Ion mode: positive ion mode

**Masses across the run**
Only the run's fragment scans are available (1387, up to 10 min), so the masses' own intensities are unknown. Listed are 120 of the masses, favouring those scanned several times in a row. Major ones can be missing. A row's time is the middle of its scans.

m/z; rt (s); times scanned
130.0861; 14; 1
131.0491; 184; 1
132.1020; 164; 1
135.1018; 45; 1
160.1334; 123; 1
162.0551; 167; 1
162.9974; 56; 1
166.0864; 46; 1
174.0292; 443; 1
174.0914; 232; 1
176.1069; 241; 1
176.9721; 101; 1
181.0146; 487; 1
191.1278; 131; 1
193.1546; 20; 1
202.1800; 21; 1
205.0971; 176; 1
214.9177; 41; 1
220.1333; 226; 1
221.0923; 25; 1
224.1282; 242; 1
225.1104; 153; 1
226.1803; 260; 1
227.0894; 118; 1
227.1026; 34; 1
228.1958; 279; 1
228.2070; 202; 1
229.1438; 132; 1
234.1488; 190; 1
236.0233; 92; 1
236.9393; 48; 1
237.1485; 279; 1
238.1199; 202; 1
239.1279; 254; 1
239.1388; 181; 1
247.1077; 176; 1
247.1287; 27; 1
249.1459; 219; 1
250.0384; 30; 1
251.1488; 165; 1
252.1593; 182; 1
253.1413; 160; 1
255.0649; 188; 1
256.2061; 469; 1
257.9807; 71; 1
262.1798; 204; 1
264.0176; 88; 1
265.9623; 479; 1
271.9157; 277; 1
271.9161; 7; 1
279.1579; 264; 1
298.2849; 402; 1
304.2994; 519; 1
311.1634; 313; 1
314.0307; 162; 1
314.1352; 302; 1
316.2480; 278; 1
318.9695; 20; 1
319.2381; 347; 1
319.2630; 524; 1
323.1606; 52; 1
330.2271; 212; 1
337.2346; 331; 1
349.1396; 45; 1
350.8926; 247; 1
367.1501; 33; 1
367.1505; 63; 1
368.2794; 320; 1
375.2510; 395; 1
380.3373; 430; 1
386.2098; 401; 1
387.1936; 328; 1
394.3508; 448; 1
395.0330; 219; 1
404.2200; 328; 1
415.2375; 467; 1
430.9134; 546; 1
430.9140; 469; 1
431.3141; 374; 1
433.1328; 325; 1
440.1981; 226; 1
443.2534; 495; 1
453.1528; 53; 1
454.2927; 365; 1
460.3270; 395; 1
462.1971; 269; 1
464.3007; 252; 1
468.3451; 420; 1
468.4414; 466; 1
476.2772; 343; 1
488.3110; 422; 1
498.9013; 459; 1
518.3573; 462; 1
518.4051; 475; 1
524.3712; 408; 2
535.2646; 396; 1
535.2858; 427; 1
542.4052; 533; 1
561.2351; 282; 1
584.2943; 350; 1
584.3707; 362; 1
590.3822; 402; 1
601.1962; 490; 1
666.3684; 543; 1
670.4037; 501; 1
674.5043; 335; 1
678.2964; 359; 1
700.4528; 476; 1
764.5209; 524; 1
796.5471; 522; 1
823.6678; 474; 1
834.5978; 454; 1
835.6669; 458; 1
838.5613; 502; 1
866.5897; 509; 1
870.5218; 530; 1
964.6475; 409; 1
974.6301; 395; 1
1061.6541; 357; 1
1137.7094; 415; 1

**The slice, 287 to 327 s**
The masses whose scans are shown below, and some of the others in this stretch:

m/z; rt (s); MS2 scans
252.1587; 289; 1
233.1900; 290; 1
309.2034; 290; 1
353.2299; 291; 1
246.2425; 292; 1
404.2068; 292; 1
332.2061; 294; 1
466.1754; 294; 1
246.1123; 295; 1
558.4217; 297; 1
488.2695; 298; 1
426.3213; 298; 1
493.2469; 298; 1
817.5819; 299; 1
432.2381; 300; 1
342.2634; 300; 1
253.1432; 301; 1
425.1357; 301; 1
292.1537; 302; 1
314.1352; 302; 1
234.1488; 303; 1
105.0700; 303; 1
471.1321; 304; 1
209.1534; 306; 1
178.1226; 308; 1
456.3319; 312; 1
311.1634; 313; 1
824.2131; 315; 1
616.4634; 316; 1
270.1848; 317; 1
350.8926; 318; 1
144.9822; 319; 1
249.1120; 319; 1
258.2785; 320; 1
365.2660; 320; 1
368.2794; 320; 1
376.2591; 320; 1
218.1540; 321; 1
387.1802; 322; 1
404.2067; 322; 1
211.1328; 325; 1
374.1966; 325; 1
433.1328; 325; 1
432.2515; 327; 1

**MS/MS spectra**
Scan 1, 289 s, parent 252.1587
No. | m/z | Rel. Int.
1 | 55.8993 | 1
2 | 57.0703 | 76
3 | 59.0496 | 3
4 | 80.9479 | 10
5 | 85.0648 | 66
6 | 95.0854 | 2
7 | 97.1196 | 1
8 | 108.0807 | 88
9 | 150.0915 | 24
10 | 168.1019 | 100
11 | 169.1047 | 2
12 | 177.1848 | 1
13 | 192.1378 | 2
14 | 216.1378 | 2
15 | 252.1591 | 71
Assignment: Likely formula C14H21NO3 ([M+H]+, ion C14H22NO3+). Estimated probability 0.82.
Peaks:
- 252.1591 C14H22NO3+ (precursor)
- 168.1019 C9H14NO2+ (loss of C5H8O)
- 150.0915 C9H12NO+ (loss of C5H10O2)
- 108.0807 C7H10N+ (loss of C7H12O3)
- 85.0648 C5H9O+ (loss of C9H13NO2)
- 57.0703 C4H9+ (loss of C10H13NO3)

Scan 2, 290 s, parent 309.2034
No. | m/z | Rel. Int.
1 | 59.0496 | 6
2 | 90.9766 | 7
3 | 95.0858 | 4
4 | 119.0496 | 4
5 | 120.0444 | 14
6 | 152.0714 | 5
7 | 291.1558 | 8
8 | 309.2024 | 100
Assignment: Best ion formula, uncertain: C16H30NaO4+. This scan alone may not settle the call.

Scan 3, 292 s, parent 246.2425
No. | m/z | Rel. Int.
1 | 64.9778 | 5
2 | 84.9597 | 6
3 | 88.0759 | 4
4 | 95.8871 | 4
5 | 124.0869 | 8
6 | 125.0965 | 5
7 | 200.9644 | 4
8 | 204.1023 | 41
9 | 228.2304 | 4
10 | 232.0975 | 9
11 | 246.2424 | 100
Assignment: Ion formula C14H32NO2+; adduct and structure open. This scan alone may not settle the call.

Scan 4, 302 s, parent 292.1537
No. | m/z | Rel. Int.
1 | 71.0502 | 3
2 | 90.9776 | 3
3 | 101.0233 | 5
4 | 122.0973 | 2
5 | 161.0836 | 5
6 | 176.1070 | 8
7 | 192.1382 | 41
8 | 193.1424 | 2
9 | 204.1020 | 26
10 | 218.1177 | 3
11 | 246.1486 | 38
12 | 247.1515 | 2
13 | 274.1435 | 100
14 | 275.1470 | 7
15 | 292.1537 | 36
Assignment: Likely formula C16H21NO4 ([M+H]+, ion C16H22NO4+). Estimated probability 0.77.
Peaks:
- 292.1537 C16H22NO4+ (precursor)
- 274.1435 C16H20NO3+ (loss of H2O)
- 246.1486 C15H20NO2+ (loss of CH2O2)
- 204.1020 C12H14NO2+ (loss of C4H8O2)
- 192.1382 C12H18NO+ (loss of C4H4O3)
- 176.1070 C11H14NO+ (loss of C5H8O3)
- 101.0233 C4H5O3+ (loss of C12H17NO)

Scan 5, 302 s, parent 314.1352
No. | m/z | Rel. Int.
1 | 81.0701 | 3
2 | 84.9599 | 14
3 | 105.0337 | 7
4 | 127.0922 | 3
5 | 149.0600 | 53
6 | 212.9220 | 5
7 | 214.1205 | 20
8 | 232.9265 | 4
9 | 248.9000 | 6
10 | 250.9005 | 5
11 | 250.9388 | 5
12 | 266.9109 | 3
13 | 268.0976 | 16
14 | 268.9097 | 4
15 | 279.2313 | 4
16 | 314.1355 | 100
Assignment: Comes out with scan 4, and together they fit one molecule, C16H21NO4, as [M+H]+ there and [M+Na]+ here. That would make the ion C16H21NNaO4+.
Peaks:
- 314.1355 C16H21NNaO4+ (precursor)
- 214.1205 C12H17NNaO+ (loss of C4H4O3)
- 149.0600 C9H9O2+ (loss of C7H12NNaO2)
- 105.0337 C7H5O+
- 81.0701 C6H9+

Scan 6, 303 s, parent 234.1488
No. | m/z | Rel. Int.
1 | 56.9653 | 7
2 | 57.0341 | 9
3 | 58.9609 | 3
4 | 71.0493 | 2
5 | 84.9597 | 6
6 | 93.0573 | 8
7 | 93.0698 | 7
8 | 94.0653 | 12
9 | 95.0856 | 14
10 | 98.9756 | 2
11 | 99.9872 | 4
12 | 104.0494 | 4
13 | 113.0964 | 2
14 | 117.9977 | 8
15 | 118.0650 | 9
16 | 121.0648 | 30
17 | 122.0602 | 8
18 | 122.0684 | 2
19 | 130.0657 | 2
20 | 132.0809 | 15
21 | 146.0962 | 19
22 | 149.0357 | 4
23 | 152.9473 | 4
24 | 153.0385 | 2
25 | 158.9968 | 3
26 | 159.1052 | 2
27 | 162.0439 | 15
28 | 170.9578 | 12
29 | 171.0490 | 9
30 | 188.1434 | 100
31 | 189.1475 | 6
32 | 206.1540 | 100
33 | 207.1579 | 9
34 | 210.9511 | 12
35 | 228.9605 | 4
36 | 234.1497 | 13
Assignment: Ion formula C14H20NO2+; adduct and structure open. Estimated probability 0.95.
Peaks:
- 234.1497 C14H20NO2+ (precursor)
- 206.1540 C13H20NO+ (loss of CO)
- 188.1434 C13H18N+ (loss of CH2O2)
- 146.0962 C10H12N+ (loss of C4H8O2)
- 132.0809 C9H10N+ (loss of C5H10O2)
- 122.0602 C7H8NO+ (loss of C7H12O)
- 121.0648 C8H9O+ (loss of C6H11NO)
- 118.0650 C8H8N+ (loss of C6H12O2)
- 95.0856 C7H11+ (loss of C7H9NO2)
- 94.0653 C6H8N+ (loss of C8H12O2)
- 93.0698 C7H9+ (loss of C7H11NO2)
- 57.0341 C3H5O+ (loss of C11H15NO)

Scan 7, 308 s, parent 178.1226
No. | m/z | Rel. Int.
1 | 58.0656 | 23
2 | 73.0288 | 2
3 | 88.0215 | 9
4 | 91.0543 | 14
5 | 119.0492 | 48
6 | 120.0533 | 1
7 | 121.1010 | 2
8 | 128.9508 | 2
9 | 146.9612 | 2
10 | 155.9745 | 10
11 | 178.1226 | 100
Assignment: Ion formula C11H16NO+; adduct and structure open. Estimated probability 1.00.
Structure candidates for C11H16NO [M]+, most likely first:
- (3-formylphenyl)methyl-trimethylazanium, C[N+](C)(C)Cc1cccc(C=O)c1 0.34
- (2-formylphenyl)methyl-trimethylazanium, C[N+](C)(C)Cc1ccccc1C=O 0.27
- trimethyl(phenacyl)azanium, C[N+](C)(C)CC(=O)c1ccccc1 0.16
- (4-formylphenyl)methyl-trimethylazanium, C[N+](C)(C)Cc1ccc(C=O)cc1 0.04
- something else 0.19
Peaks:
- 178.1226 C11H16NO+ (precursor)
- 119.0492 C8H7O+ (loss of C3H9N)
- 91.0543 C7H7+ (loss of C4H9NO)
- 58.0656 C3H8N+ (loss of C8H8O)

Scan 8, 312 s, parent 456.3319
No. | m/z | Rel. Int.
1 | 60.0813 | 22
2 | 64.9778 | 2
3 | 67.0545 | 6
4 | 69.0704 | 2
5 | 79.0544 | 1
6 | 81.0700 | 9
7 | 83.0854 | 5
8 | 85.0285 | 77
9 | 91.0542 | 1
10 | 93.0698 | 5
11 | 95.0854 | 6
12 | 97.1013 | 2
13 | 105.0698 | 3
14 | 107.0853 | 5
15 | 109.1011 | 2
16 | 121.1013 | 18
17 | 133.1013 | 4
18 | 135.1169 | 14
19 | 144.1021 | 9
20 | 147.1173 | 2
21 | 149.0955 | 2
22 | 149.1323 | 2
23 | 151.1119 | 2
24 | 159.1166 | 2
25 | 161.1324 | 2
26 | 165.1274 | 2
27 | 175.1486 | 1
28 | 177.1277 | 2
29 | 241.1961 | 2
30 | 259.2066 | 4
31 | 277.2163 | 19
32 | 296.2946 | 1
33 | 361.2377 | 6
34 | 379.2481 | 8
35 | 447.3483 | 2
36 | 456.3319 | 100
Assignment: [M+H]+ of CAR 18:2;O2, C25H45NO6 (rule-based lipid annotation). The places of the oxygens and of any double bond are not determined.
Peaks:
- 456.3319 C25H46NO6+ (precursor)
- 379.2481 C22H35O5+
- 361.2377 C22H33O4+
- 277.2163 C18H29O2+ (loss of C7H17NO4)
- 144.1021 C7H14NO2+
- 135.1169 C10H15+
- 133.1013 C10H13+
- 121.1013 C9H13+
- 107.0853 C8H11+
- 95.0854 C7H11+
- 93.0698 C7H9+
- 85.0285 C4H5O2+
- 83.0854 C6H11+
- 81.0700 C6H9+
- 67.0545 C5H7+
- 60.0813 C3H10N+

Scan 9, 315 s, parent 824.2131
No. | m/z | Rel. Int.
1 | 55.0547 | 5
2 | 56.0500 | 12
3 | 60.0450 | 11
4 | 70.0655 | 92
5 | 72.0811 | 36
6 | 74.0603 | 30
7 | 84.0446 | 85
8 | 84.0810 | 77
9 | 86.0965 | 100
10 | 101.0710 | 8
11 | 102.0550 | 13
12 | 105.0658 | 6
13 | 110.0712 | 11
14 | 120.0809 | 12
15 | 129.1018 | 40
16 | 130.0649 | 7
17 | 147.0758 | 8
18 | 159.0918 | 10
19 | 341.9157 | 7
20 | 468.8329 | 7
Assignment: Small ions: 159.0918 C10H11N2+, 130.0649 C9H8N+, 120.0809 C8H10N+, 110.0712 C5H8N3+, 105.0658 C3H9N2O2+, 102.0550 C4H8NO2+, 101.0710 C4H9N2O+, 86.0965 C5H12N+, 84.0810 C5H10N+, 84.0446 C4H6NO+, 74.0603 C3H8NO+, 72.0811 C4H10N+, 70.0655 C4H8N+, 56.0500 C3H6N+, 55.0547 C4H7+. Often a marker: 86.0965 (leucine or isoleucine immonium), 84.0810 (lysine or pipecolate immonium), 84.0446 (glutamate or glutamine fragment); isomers are possible. Formula: undetermined. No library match.

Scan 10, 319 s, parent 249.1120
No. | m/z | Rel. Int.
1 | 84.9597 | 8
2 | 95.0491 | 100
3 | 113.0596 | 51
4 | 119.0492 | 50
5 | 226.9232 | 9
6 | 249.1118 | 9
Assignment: Ion formula C14H17O4+; adduct and structure open. Estimated probability 0.98.
Structure candidates for C14H16O4 [M+H]+, most likely first:
- Cc1ccc(C(=O)OC2COC3CCOC32)cc1 (in silico) 0.14
- something else 0.86
Peaks:
- 249.1118 C14H17O4+ (precursor)
- 119.0492 C8H7O+ (loss of C6H10O3)
- 113.0596 C6H9O2+ (loss of C8H8O2)
- 95.0491 C6H7O+ (loss of C8H10O3)

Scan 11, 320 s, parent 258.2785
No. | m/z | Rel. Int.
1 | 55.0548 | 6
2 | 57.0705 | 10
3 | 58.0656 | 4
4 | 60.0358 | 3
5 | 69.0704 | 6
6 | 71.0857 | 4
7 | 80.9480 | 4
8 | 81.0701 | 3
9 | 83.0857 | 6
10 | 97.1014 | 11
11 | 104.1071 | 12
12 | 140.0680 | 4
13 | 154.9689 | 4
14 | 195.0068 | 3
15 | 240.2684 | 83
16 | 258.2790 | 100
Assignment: Likely formula C16H35NO ([M+H]+, ion C16H36NO+). Estimated probability 0.95.
Structure candidates for C16H35NO [M+H]+, most likely first:
- 1-aminohexadecan-2-ol, CCCCCCCCCCCCCCC(O)CN 0.22
- CCCCCCCCCCCCC(O)CCCN (in silico) 0.03
- something else 0.75
Peaks:
- 258.2790 C16H36NO+ (precursor)
- 240.2684 C16H34N+ (loss of H2O)
- 104.1071 C5H14NO+ (loss of C11H22)
- 97.1014 C7H13+
- 83.0857 C6H11+
- 71.0857 C5H11+ (loss of C11H25NO)
- 69.0704 C5H9+
- 58.0656 C3H8N+
- 57.0705 C4H9+
- 55.0548 C4H7+

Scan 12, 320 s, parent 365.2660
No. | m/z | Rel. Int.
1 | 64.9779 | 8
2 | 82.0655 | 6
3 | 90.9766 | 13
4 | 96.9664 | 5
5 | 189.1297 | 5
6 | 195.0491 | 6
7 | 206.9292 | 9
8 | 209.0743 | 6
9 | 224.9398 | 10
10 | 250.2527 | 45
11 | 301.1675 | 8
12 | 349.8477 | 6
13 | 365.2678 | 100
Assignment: Best ion formula, uncertain: C20H38NaO4+. Another ion of the same compound would help confirm this.

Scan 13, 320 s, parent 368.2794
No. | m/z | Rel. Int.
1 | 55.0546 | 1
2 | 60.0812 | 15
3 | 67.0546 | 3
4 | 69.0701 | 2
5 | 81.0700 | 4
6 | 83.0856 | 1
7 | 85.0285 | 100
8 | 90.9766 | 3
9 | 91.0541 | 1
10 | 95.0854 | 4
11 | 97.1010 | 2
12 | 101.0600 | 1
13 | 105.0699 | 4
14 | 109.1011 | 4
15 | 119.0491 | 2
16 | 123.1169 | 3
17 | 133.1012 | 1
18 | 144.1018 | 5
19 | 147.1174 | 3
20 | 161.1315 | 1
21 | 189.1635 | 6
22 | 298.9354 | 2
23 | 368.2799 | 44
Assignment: Ion formula C21H38NO4+; adduct and structure open. Estimated probability 1.00. Class: Fatty Acyls.
Peaks:
- 368.2799 C21H38NO4+ (precursor)
- 189.1635 C14H21+ (loss of C7H17NO4)
- 144.1018 C7H14NO2+
- 105.0699 C8H9+
- 85.0285 C4H5O2+
- 81.0700 C6H9+
- 60.0812 C3H10N+

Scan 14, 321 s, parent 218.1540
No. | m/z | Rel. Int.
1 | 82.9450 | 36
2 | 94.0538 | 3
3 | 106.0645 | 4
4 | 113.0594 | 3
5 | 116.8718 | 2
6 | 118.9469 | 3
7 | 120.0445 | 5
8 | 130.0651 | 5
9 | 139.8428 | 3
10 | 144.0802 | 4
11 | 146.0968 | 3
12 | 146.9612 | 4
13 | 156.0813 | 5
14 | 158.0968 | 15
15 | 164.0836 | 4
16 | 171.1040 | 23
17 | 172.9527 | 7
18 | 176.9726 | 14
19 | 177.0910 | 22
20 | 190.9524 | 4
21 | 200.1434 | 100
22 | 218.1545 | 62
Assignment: Likely formula C14H19NO ([M+H]+, ion C14H20NO+). Estimated probability 0.79.
Peaks:
- 218.1545 C14H20NO+ (precursor)
- 200.1434 C14H18N+ (loss of H2O)
- 171.1040 C12H13N+•
- 158.0968 C11H12N+ (loss of C3H8O)
- 156.0813 C11H10N+
- 144.0802 C10H10N+ (loss of C4H10O)
- 130.0651 C9H8N+ (loss of C5H12O)
- 120.0445 C7H6NO+ (loss of C7H14)
- 106.0645 C7H8N+ (loss of C7H12O)

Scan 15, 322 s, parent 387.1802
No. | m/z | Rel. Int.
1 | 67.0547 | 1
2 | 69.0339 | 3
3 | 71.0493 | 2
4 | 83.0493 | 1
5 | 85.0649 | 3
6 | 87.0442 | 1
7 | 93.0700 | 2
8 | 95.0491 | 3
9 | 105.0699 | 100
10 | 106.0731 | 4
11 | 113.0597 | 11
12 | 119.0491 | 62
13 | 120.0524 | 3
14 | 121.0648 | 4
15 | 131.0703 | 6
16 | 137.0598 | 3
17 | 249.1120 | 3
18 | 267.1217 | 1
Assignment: Ion formula C22H27O6+; adduct and structure open. Estimated probability 0.99. Class: Benzene and substituted derivatives.
Peaks:
- 131.0703 C6H11O3+
- 121.0648 C8H9O+
- 119.0491 C8H7O+
- 113.0597 C6H9O2+
- 105.0699 C8H9+

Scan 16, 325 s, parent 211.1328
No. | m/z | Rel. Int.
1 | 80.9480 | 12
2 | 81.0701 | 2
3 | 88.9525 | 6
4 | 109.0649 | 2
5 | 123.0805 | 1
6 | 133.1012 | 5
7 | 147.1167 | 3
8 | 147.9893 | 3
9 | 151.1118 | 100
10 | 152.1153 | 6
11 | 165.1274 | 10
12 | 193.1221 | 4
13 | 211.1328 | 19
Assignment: Ion formula C12H19O3+; adduct and structure open. Estimated probability 1.00.
Peaks:
- 211.1328 C12H19O3+ (precursor)
- 193.1221 C12H17O2+ (loss of H2O)
- 165.1274 C11H17O+ (loss of CH2O2)
- 151.1118 C10H15O+ (loss of C2H4O2)
- 133.1012 C10H13+ (loss of C2H6O3)

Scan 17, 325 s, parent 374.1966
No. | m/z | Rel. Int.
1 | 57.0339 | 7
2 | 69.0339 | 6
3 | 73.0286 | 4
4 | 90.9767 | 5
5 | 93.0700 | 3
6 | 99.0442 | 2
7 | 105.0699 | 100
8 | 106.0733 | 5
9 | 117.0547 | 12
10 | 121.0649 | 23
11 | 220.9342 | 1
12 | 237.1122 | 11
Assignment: Likely formula C21H24O5 ([M+NH4]+, ion C21H28NO5+). Estimated probability 0.84.
Peaks:
- 237.1122 C13H17O4+ (loss of C8H11NO)
- 121.0649 C8H9O+
- 117.0547 C5H9O3+
- 105.0699 C8H9+
- 69.0339 C4H5O+
- 57.0339 C3H5O+

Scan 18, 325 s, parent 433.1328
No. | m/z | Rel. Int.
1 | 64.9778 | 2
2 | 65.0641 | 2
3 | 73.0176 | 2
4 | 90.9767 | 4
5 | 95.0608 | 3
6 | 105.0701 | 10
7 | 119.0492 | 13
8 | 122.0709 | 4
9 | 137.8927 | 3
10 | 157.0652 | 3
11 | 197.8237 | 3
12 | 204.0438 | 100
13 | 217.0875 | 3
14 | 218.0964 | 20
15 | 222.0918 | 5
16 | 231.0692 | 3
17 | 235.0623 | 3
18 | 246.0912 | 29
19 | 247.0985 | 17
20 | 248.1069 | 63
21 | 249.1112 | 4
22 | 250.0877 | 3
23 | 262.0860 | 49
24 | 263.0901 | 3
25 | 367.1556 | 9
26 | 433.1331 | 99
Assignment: Candidate ion formulas, none certain: C23H21N4O3S+ 0.58. If C23H21N4O3S+: fragments: 367.1556 C23H19N4O+, 262.0860 C17H12NO2+, 247.0985 C15H11N4+, 122.0709 C6H8N3+, 119.0492 C8H7O+, 105.0701 C8H9+. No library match.

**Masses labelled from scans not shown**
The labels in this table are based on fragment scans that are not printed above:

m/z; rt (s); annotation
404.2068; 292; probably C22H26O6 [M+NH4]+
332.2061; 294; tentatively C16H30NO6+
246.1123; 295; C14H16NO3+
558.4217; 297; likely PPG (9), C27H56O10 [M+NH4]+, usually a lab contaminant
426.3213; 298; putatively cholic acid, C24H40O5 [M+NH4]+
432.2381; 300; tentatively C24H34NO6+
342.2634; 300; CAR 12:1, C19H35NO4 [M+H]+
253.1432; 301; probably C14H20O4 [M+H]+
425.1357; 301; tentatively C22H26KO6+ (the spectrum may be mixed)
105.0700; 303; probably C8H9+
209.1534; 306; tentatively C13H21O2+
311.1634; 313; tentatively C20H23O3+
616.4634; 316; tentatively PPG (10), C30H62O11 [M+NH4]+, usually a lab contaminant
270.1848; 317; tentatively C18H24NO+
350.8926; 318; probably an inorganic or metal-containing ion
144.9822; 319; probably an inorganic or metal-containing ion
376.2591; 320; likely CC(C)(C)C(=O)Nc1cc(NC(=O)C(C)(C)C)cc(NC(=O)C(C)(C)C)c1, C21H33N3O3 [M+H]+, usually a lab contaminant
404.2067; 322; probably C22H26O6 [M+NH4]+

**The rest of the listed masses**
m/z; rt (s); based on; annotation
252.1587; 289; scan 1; probably C14H21NO3 [M+H]+
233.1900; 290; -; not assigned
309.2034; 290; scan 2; tentatively C16H30NaO4+
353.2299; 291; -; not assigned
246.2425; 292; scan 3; probably C14H32NO2+
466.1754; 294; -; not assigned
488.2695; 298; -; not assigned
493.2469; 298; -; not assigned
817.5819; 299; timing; probably [2M+H]+ of the molecule that gives 426.3213 (putatively cholic acid)
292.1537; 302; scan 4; probably C16H21NO4 [M+H]+
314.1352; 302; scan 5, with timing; probably [M+Na]+ of the molecule that gives 292.1537 (C16H21NO4)
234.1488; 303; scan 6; C14H20NO2+
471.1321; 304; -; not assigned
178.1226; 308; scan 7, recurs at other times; C11H16NO+ (perhaps background, or a peak's tail)
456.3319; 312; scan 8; CAR 18:2;O2, C25H45NO6 [M+H]+
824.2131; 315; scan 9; not assigned
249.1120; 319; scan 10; C14H17O4+
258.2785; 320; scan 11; probably C16H35NO [M+H]+
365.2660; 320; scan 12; tentatively C20H38NaO4+
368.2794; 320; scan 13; C21H38NO4+
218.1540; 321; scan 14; probably C14H19NO [M+H]+
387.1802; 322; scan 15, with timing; probably [M+H]+ of the molecule that gives 404.2067 (C22H26O6)
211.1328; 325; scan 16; C12H19O3+
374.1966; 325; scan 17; probably C21H24O5 [M+NH4]+
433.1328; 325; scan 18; not assigned
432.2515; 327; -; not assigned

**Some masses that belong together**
- At 298 s, 2 masses probably come from one molecule, putatively cholic acid (C24H40O5): 426.3213 [M+NH4]+ and 817.5819 [2M+H]+.
- At 302 s, 2 masses probably come from one molecule, C16H21NO4: 292.1537 [M+H]+ and 314.1352 [M+Na]+.
- At 322 s, 2 masses probably come from one molecule, C22H26O6: 404.2067 [M+NH4]+ and 387.1802 [M+H]+.